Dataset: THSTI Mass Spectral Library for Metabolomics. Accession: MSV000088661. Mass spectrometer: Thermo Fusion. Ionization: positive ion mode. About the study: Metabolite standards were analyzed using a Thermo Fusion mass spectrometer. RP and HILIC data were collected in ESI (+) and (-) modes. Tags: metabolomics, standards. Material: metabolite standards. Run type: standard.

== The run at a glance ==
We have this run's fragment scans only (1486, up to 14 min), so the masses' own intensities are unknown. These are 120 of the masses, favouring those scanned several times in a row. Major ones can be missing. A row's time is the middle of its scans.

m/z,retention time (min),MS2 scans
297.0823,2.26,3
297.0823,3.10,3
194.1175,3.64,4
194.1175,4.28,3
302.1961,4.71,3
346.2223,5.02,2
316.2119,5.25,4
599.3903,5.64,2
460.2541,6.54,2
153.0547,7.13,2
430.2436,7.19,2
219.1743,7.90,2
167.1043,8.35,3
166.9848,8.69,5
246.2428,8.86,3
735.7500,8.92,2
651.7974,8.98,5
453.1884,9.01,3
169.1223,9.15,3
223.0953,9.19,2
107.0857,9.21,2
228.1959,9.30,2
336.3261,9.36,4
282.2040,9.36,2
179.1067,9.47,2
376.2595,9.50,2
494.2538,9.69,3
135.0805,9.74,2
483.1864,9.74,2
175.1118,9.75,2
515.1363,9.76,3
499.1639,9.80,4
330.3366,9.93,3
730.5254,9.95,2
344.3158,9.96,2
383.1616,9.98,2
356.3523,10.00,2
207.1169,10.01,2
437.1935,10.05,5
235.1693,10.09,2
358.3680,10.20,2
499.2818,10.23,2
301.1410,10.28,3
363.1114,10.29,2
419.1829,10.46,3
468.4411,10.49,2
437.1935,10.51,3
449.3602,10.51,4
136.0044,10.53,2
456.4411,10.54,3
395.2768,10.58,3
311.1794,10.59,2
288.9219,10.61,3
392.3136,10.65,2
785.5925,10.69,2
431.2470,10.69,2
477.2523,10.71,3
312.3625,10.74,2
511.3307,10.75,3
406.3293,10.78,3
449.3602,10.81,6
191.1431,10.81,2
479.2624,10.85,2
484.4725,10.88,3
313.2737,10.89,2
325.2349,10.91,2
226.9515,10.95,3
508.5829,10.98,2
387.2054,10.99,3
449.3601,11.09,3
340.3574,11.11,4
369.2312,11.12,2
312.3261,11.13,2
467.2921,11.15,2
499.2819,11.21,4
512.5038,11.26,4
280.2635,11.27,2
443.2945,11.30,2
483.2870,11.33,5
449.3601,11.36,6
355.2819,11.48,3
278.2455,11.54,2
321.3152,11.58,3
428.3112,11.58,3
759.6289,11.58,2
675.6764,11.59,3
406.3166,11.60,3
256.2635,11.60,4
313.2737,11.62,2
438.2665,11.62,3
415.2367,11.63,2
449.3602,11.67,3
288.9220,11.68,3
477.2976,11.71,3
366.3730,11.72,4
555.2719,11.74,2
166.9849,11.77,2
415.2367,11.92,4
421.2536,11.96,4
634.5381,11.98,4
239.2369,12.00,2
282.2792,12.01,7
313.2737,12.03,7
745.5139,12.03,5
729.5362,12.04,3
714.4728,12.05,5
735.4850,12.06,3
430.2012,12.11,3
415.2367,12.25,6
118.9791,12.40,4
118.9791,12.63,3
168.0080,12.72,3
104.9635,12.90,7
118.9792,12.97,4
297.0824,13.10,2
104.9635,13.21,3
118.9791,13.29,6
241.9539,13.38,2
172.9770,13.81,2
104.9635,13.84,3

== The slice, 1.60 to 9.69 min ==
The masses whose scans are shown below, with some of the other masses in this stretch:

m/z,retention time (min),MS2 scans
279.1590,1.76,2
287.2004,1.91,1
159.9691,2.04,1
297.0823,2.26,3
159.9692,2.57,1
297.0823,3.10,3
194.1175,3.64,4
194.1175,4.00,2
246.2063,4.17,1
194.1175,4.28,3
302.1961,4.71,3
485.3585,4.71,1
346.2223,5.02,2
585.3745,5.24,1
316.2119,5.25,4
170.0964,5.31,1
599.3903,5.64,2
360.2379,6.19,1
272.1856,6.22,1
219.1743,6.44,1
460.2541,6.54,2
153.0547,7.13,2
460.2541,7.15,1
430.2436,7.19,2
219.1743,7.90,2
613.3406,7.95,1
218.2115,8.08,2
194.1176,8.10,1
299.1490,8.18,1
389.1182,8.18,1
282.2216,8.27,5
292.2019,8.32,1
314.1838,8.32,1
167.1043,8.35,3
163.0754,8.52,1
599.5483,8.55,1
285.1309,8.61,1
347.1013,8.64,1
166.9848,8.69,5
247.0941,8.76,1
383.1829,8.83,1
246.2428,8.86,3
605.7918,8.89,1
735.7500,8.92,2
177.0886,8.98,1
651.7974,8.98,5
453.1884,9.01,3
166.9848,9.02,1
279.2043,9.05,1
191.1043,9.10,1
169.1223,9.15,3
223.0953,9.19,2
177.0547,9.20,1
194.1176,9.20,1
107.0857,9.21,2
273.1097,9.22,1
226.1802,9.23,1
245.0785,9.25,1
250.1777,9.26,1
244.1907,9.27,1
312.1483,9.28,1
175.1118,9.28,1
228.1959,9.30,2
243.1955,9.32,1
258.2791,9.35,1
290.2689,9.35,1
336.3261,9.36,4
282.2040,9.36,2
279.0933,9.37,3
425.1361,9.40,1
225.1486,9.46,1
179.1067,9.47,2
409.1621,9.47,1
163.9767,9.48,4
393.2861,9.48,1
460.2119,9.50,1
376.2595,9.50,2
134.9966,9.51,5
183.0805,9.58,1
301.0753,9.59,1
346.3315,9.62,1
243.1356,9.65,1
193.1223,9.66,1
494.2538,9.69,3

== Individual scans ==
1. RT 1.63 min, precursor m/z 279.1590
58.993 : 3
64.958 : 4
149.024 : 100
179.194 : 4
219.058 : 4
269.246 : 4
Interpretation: Likely formula C16H22O4 ([M+H]+, ion C16H23O4+). Class: Benzene and substituted derivatives.

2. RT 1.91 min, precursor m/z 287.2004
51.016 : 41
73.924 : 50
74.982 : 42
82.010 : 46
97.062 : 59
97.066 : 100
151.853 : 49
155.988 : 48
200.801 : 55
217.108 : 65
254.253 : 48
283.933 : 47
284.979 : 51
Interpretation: Likely formula C19H26O2 ([M+H]+, ion C19H27O2+). Much of the strong signal is not assigned to this ion.

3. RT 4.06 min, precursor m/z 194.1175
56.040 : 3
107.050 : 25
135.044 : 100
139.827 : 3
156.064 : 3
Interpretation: Ion formula C11H16NO2+; adduct and structure open.

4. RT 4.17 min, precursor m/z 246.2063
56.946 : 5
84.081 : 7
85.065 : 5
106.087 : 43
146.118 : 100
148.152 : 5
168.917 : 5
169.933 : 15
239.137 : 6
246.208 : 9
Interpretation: Likely formula C13H27NO3 ([M+H]+, ion C13H28NO3+).
Ranked candidates for C13H27NO3 [M+H]+:
- CC1(C)CC(O)CC(C)(C)N1CCOCCO (in silico), p=0.17
- CC(C)(O)CON1C(C)(C)CC(O)CC1(C)C, p=0.09
- none of these, p=0.74

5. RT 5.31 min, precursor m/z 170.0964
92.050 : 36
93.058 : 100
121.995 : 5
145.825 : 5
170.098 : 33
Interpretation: Ion formula C12H12N+; adduct and structure open. Class: Benzene and substituted derivatives.

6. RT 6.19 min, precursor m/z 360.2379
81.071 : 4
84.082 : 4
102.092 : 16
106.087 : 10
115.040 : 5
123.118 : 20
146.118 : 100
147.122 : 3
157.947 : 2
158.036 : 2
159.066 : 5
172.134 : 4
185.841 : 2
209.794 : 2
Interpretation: Likely formula C18H33NO6 ([M+H]+, ion C18H34NO6+).
Ranked candidates for C18H33NO6 [M+H]+:
- COC(=O)CCC(=O)OC1CC(C)(C)N(OCC(C)(C)O)C(C)(C)C1, p=0.04
- CC(C)(O)CON1C(C)(C)CC(OC(=O)CCCC(=O)O)CC1(C)C, p=0.03
- CC1(C)CC(O)CC(C)(C)N1CCOCCOC(=O)CCCC(=O)O (in silico), p=0.03
- none of these, p=0.90

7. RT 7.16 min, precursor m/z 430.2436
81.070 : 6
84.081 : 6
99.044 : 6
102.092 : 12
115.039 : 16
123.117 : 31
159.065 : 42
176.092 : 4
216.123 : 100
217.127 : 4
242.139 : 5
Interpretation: Ion formula C21H36NO8+; adduct and structure open. Class: Carboxylic acids and derivatives.

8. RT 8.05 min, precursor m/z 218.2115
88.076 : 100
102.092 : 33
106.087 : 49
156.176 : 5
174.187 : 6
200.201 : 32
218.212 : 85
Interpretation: Ion formula C12H28NO2+; adduct and structure open.

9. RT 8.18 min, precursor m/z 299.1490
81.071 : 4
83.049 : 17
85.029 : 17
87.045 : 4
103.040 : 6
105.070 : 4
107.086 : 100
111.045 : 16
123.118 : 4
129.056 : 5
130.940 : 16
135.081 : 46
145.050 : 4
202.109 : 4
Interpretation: Likely formula C15H22O6 ([M+H]+, ion C15H23O6+).
Ranked candidates for C15H22O6 [M+H]+:
- Cc1ccc(C2OCC(O)C(C(O)C(O)CO)O2)cc1C, p=0.13
- Cc1ccc(C2OC(CO)C(O)C(C(O)CO)O2)cc1C, p=0.08
- Cc1ccc(C2OCC(O)C(C(O)C(O)CO)O2)c(C)c1, p=0.06
- none of these, p=0.73

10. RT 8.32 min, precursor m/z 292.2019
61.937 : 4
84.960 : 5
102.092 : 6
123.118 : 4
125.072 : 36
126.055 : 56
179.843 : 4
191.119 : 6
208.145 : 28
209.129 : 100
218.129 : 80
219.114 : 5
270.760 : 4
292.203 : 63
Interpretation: Likely formula C16H25N3O2 ([M+H]+, ion C16H26N3O2+). Class: Organonitrogen compounds.

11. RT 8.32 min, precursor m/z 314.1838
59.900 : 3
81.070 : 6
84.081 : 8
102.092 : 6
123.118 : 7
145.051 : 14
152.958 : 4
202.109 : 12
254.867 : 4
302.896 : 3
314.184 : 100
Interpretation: Elutes with scan 10, and the two masses fit one molecule, C16H25N3O2, as [M+H]+ there and [M+Na]+ here. So this ion is probably C16H25N3NaO2+.

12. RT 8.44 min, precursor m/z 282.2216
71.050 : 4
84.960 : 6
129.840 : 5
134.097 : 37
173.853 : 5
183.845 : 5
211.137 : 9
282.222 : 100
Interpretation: Ion formula C20H28N+; adduct and structure open.

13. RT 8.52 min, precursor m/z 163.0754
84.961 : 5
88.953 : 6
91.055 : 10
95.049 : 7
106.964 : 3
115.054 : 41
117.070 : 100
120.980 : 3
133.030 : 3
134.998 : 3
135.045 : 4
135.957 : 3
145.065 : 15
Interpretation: Likely formula C10H10O2 ([M+H]+, ion C10H11O2+).

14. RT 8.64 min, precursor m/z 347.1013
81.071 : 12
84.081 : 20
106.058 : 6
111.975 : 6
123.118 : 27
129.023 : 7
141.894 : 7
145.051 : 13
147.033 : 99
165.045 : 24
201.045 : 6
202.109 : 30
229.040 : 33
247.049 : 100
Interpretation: Small ions: 84.081 C5H10N+, 81.071 C6H9+. Commonly read as 84.081 (lysine or pipecolate immonium), though other structures fit. Formula: undetermined. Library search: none.

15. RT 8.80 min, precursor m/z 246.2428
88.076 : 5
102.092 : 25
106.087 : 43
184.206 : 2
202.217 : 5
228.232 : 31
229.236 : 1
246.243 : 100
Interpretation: Ion formula C14H32NO2+; adduct and structure open.

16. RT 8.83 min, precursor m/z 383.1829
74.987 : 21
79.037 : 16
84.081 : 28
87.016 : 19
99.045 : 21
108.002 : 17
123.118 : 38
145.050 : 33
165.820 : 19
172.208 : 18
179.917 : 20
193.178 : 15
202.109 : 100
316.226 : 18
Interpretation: Small ions: 99.045 C5H7O2+, 84.081 C5H10N+. Commonly read as 84.081 (lysine or pipecolate immonium), though other structures fit. Formula: undetermined. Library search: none.

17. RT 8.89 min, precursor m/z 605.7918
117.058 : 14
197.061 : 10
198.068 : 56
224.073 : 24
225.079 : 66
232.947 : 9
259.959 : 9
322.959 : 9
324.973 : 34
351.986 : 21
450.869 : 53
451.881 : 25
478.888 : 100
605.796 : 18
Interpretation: Likely inorganic or metal-containing ion.

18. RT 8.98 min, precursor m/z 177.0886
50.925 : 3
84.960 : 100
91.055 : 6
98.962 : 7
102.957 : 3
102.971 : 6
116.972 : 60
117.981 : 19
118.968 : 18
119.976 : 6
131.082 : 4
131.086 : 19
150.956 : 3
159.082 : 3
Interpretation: Formula: undetermined. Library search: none.

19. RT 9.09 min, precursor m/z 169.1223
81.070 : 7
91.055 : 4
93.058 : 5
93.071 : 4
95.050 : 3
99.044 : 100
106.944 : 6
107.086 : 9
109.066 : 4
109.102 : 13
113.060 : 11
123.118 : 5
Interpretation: Likely formula C10H16O2 ([M+H]+, ion C10H17O2+).
Ranked candidates for C10H16O2 [M+H]+:
- 2-hydroxy-3-(2-methylbutyl)cyclopent-2-en-1-one, CCC(C)CC1=C(O)C(=O)CC1, p=0.07
- 6-ethyl-2-propan-2-yl-2,3-dihydropyran-4-one, CCC1=CC(=O)CC(C(C)C)O1, p=0.05
- none of these, p=0.88

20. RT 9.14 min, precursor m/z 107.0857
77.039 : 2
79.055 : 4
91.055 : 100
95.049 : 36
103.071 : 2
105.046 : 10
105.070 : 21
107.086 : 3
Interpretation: Ion formula C8H11+; adduct and structure open.
Ranked candidates:
- O-Xylene, Cc1ccccc1C as [M+H]+, p=0.22
- 5,6-dimethylcyclohexa-2,4-dien-1-ol, CC1=CC=CC(O)C1C as [M+H-H2O]+, p=0.08
- Cc1cccc(C)c1 as [M+H]+, p=0.06
- 2,5-dimethylcyclohexa-2,4-dien-1-ol, CC1=CC=C(C)C(O)C1 as [M+H-H2O]+, p=0.06
- P-Xylene, Cc1ccc(C)cc1 as [M+H]+, p=0.04
- none of these, p=0.54

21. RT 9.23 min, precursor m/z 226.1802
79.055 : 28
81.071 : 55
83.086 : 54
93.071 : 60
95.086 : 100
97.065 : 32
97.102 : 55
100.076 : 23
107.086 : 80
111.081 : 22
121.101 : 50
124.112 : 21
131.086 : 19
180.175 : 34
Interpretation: Ion formula C13H24NO2+; adduct and structure open.

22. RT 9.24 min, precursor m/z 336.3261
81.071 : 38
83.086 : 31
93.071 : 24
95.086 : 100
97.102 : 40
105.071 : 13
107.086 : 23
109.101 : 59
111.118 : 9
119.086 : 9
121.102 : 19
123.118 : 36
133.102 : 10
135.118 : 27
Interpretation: Ion formula C22H42NO+; adduct and structure open.

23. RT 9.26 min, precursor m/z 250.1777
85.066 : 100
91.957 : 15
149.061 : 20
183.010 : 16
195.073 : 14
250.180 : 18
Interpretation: Ion formula C13H25NNaO2+; adduct and structure open. This ion alone may not settle the call.

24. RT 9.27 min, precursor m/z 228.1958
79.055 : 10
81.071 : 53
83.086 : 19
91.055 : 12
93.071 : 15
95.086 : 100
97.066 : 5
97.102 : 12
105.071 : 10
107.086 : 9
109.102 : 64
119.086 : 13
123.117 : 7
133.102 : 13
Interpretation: Ion formula C13H26NO2+; adduct and structure open.

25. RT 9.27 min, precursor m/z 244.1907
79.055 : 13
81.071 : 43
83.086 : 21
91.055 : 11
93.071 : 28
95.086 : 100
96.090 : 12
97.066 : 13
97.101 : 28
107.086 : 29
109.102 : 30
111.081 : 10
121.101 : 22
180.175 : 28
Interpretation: Likely formula C13H25NO3 ([M+H]+, ion C13H26NO3+).
Ranked candidates for C13H25NO3 [M+H]+:
- 13-amino-13-oxotridecanoic acid, NC(=O)CCCCCCCCCCCC(=O)O (in silico), p=0.13
- none of these, p=0.87

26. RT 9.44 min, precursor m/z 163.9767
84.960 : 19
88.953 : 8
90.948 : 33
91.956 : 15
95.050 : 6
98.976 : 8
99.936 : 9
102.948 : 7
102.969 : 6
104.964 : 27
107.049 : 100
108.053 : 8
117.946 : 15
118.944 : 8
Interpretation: Likely inorganic or metal-containing ion.

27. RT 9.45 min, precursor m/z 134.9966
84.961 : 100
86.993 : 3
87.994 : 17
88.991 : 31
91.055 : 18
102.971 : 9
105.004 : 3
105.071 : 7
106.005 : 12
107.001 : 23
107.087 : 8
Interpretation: Likely calcium adduct ion: CaC2H7O4+.

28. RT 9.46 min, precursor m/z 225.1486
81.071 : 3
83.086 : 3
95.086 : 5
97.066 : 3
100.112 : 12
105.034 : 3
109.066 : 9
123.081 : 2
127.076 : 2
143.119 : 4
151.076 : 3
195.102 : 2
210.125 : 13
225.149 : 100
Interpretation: Likely formula C13H20O3 ([M+H]+, ion C13H21O3+).

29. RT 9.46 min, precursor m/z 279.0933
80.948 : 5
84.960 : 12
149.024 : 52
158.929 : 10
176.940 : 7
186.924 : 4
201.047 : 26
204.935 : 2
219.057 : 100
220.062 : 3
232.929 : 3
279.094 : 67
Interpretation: Precursor loses C6H6 to 201.047. Ion formula C18H16OP+; adduct and structure open. Much of the strong signal is not assigned to this ion.

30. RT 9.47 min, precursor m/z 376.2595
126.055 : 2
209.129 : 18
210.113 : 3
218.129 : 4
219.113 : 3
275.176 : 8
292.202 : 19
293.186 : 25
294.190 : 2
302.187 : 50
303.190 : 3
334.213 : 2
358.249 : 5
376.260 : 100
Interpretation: Ion formula C21H34N3O3+; adduct and structure open.

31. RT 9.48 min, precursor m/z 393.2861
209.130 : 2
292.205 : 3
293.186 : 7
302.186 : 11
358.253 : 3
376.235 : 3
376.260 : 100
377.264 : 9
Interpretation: Precursor loses NH3 to 376.260. Tentatively CC(C)(C)C(=O)Nc1cc(NC(=O)C(C)(C)C)cc(NC(=O)C(C)(C)C)c1 (C21H33N3O3, [M+NH4]+). Class: Benzene and substituted derivatives.
Ranked candidates for C21H33N3O3 [M+NH4]+:
- CC(C)(C)C(=O)Nc1cc(NC(=O)C(C)(C)C)cc(NC(=O)C(C)(C)C)c1, p=0.66
- N-[3,5-bis(2-methylbutanoylamino)phenyl]-2-methylbutanamide, CCC(C)C(=O)Nc1cc(NC(=O)C(C)CC)cc(NC(=O)C(C)CC)c1, p=0.05
- none of these, p=0.29

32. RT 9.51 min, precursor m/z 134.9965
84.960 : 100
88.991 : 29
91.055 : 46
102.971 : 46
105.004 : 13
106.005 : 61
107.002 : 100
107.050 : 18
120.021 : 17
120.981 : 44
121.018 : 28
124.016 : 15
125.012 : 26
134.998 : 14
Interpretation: Likely calcium adduct ion: CaC2H7O4+.

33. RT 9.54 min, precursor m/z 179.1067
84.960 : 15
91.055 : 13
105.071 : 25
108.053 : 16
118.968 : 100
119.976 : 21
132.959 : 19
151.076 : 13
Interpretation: Precursor loses C2H4 to 151.076. Likely formula C11H14O2 ([M+H]+, ion C11H15O2+). Much of the strong signal is not assigned to this ion.

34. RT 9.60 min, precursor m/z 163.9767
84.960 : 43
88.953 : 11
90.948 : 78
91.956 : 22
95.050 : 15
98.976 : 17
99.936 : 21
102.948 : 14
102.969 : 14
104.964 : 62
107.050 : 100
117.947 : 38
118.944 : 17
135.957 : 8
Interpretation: Likely inorganic or metal-containing ion.

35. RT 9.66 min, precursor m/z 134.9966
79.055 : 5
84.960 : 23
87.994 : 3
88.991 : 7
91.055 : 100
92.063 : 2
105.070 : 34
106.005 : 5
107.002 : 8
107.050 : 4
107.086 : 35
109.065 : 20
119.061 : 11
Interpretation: Likely calcium adduct ion: CaC2H7O4+. This scan alone may not settle the call.

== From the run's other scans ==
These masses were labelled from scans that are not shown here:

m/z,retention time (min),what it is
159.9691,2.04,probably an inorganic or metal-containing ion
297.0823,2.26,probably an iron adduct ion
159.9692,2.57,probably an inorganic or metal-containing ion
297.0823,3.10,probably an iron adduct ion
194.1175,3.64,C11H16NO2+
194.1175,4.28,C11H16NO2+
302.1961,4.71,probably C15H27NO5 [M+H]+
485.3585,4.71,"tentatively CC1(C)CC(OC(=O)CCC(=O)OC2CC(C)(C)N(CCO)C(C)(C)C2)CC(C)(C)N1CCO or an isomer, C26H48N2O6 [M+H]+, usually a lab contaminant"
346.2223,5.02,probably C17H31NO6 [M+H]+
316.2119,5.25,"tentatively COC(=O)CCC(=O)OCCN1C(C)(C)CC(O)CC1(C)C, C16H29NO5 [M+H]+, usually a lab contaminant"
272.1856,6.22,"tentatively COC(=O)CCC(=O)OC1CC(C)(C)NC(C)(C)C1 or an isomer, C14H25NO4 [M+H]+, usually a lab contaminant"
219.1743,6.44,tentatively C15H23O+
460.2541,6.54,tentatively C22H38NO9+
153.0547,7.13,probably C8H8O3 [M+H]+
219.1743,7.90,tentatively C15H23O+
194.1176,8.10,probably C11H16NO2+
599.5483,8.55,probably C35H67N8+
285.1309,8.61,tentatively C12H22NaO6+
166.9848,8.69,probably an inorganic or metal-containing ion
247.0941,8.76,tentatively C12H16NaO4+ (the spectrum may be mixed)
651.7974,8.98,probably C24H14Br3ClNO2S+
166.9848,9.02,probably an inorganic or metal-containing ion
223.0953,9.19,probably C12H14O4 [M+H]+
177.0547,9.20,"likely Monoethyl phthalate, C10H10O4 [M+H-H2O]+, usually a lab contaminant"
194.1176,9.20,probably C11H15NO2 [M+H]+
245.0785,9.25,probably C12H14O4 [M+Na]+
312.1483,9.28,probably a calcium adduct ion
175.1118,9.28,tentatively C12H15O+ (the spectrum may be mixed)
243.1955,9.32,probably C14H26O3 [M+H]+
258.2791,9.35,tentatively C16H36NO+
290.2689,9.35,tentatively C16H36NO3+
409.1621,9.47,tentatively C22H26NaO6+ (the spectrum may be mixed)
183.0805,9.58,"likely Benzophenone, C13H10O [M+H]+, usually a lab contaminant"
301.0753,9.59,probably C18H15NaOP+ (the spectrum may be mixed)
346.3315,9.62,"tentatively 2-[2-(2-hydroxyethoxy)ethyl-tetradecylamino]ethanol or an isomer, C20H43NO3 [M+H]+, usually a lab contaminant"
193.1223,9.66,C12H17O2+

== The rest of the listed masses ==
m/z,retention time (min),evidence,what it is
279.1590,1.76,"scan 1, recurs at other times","probably C16H22O4 [M+H]+ (perhaps background, or a peak's tail)"
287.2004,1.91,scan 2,probably C19H26O2 [M+H]+ (the spectrum may be mixed)
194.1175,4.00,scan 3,C11H16NO2+
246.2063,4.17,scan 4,probably C13H27NO3 [M+H]+
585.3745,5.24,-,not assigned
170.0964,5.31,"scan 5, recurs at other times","C12H12N+ (perhaps background, or a peak's tail)"
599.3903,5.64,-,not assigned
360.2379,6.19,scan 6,probably C18H33NO6 [M+H]+
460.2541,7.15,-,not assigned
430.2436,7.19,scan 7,C21H36NO8+
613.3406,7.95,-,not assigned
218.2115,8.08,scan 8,C12H28NO2+
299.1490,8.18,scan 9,probably C15H22O6 [M+H]+
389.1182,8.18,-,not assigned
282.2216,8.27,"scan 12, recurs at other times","C20H28N+ (perhaps background, or a peak's tail)"
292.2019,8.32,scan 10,probably C16H25N3O2 [M+H]+
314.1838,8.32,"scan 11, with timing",probably [M+Na]+ of the molecule that gives 292.2019 (C16H25N3O2)
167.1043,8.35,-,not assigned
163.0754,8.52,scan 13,probably C10H10O2 [M+H]+
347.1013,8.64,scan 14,not assigned
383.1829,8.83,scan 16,not assigned
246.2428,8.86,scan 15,C14H32NO2+
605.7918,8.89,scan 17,probably an inorganic or metal-containing ion
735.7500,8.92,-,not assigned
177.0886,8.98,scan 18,not assigned
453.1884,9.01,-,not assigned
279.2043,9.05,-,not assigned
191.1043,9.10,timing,probably [M+Na]+ of the molecule that gives 169.1223 (C10H16O2)
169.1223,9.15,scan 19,probably C10H16O2 [M+H]+
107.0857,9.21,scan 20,C8H11+
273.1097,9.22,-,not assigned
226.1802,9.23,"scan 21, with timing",probably [M+H-H2O]+ of the molecule that gives 244.1907 (C13H25NO3)
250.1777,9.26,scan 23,probably C13H25NNaO2+
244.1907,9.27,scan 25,probably C13H25NO3 [M+H]+
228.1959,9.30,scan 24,C13H26NO2+
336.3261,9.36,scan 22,C22H42NO+
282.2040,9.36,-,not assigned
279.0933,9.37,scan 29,probably C18H16OP+ (the spectrum may be mixed)
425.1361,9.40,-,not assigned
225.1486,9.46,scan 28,probably C13H20O3 [M+H]+
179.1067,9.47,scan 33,probably C11H14O2 [M+H]+ (the spectrum may be mixed)
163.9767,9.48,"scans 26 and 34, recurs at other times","probably an inorganic or metal-containing ion (perhaps background, or a peak's tail)"
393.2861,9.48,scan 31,"tentatively CC(C)(C)C(=O)Nc1cc(NC(=O)C(C)(C)C)cc(NC(=O)C(C)(C)C)c1, C21H33N3O3 [M+NH4]+, usually a lab contaminant"
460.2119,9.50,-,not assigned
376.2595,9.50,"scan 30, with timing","probably [M+H]+ of the molecule that gives 393.2861 (C21H33N3O3), usually a lab contaminant"
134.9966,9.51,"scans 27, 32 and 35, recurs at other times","probably a calcium adduct ion (perhaps background, or a peak's tail)"
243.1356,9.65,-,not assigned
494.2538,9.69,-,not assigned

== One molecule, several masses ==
- At 8.32 min, 2 masses probably come from one molecule, C16H25N3O2: 292.2019 [M+H]+ and 314.1838 [M+Na]+.
- At 9.15 min, 2 masses probably come from one molecule, C10H16O2: 169.1223 [M+H]+ and 191.1043 [M+Na]+.
- At 9.27 min, 2 masses probably come from one molecule, C13H25NO3: 244.1907 [M+H]+ and 226.1802 [M+H-H2O]+.
- At 9.48 min, 2 masses probably come from one molecule, tentatively CC(C)(C)C(=O)Nc1cc(NC(=O)C(C)(C)C)cc(NC(=O)C(C)(C)C)c1 (C21H33N3O3), usually a lab contaminant: 393.2861 [M+NH4]+ and 376.2595 [M+H]+.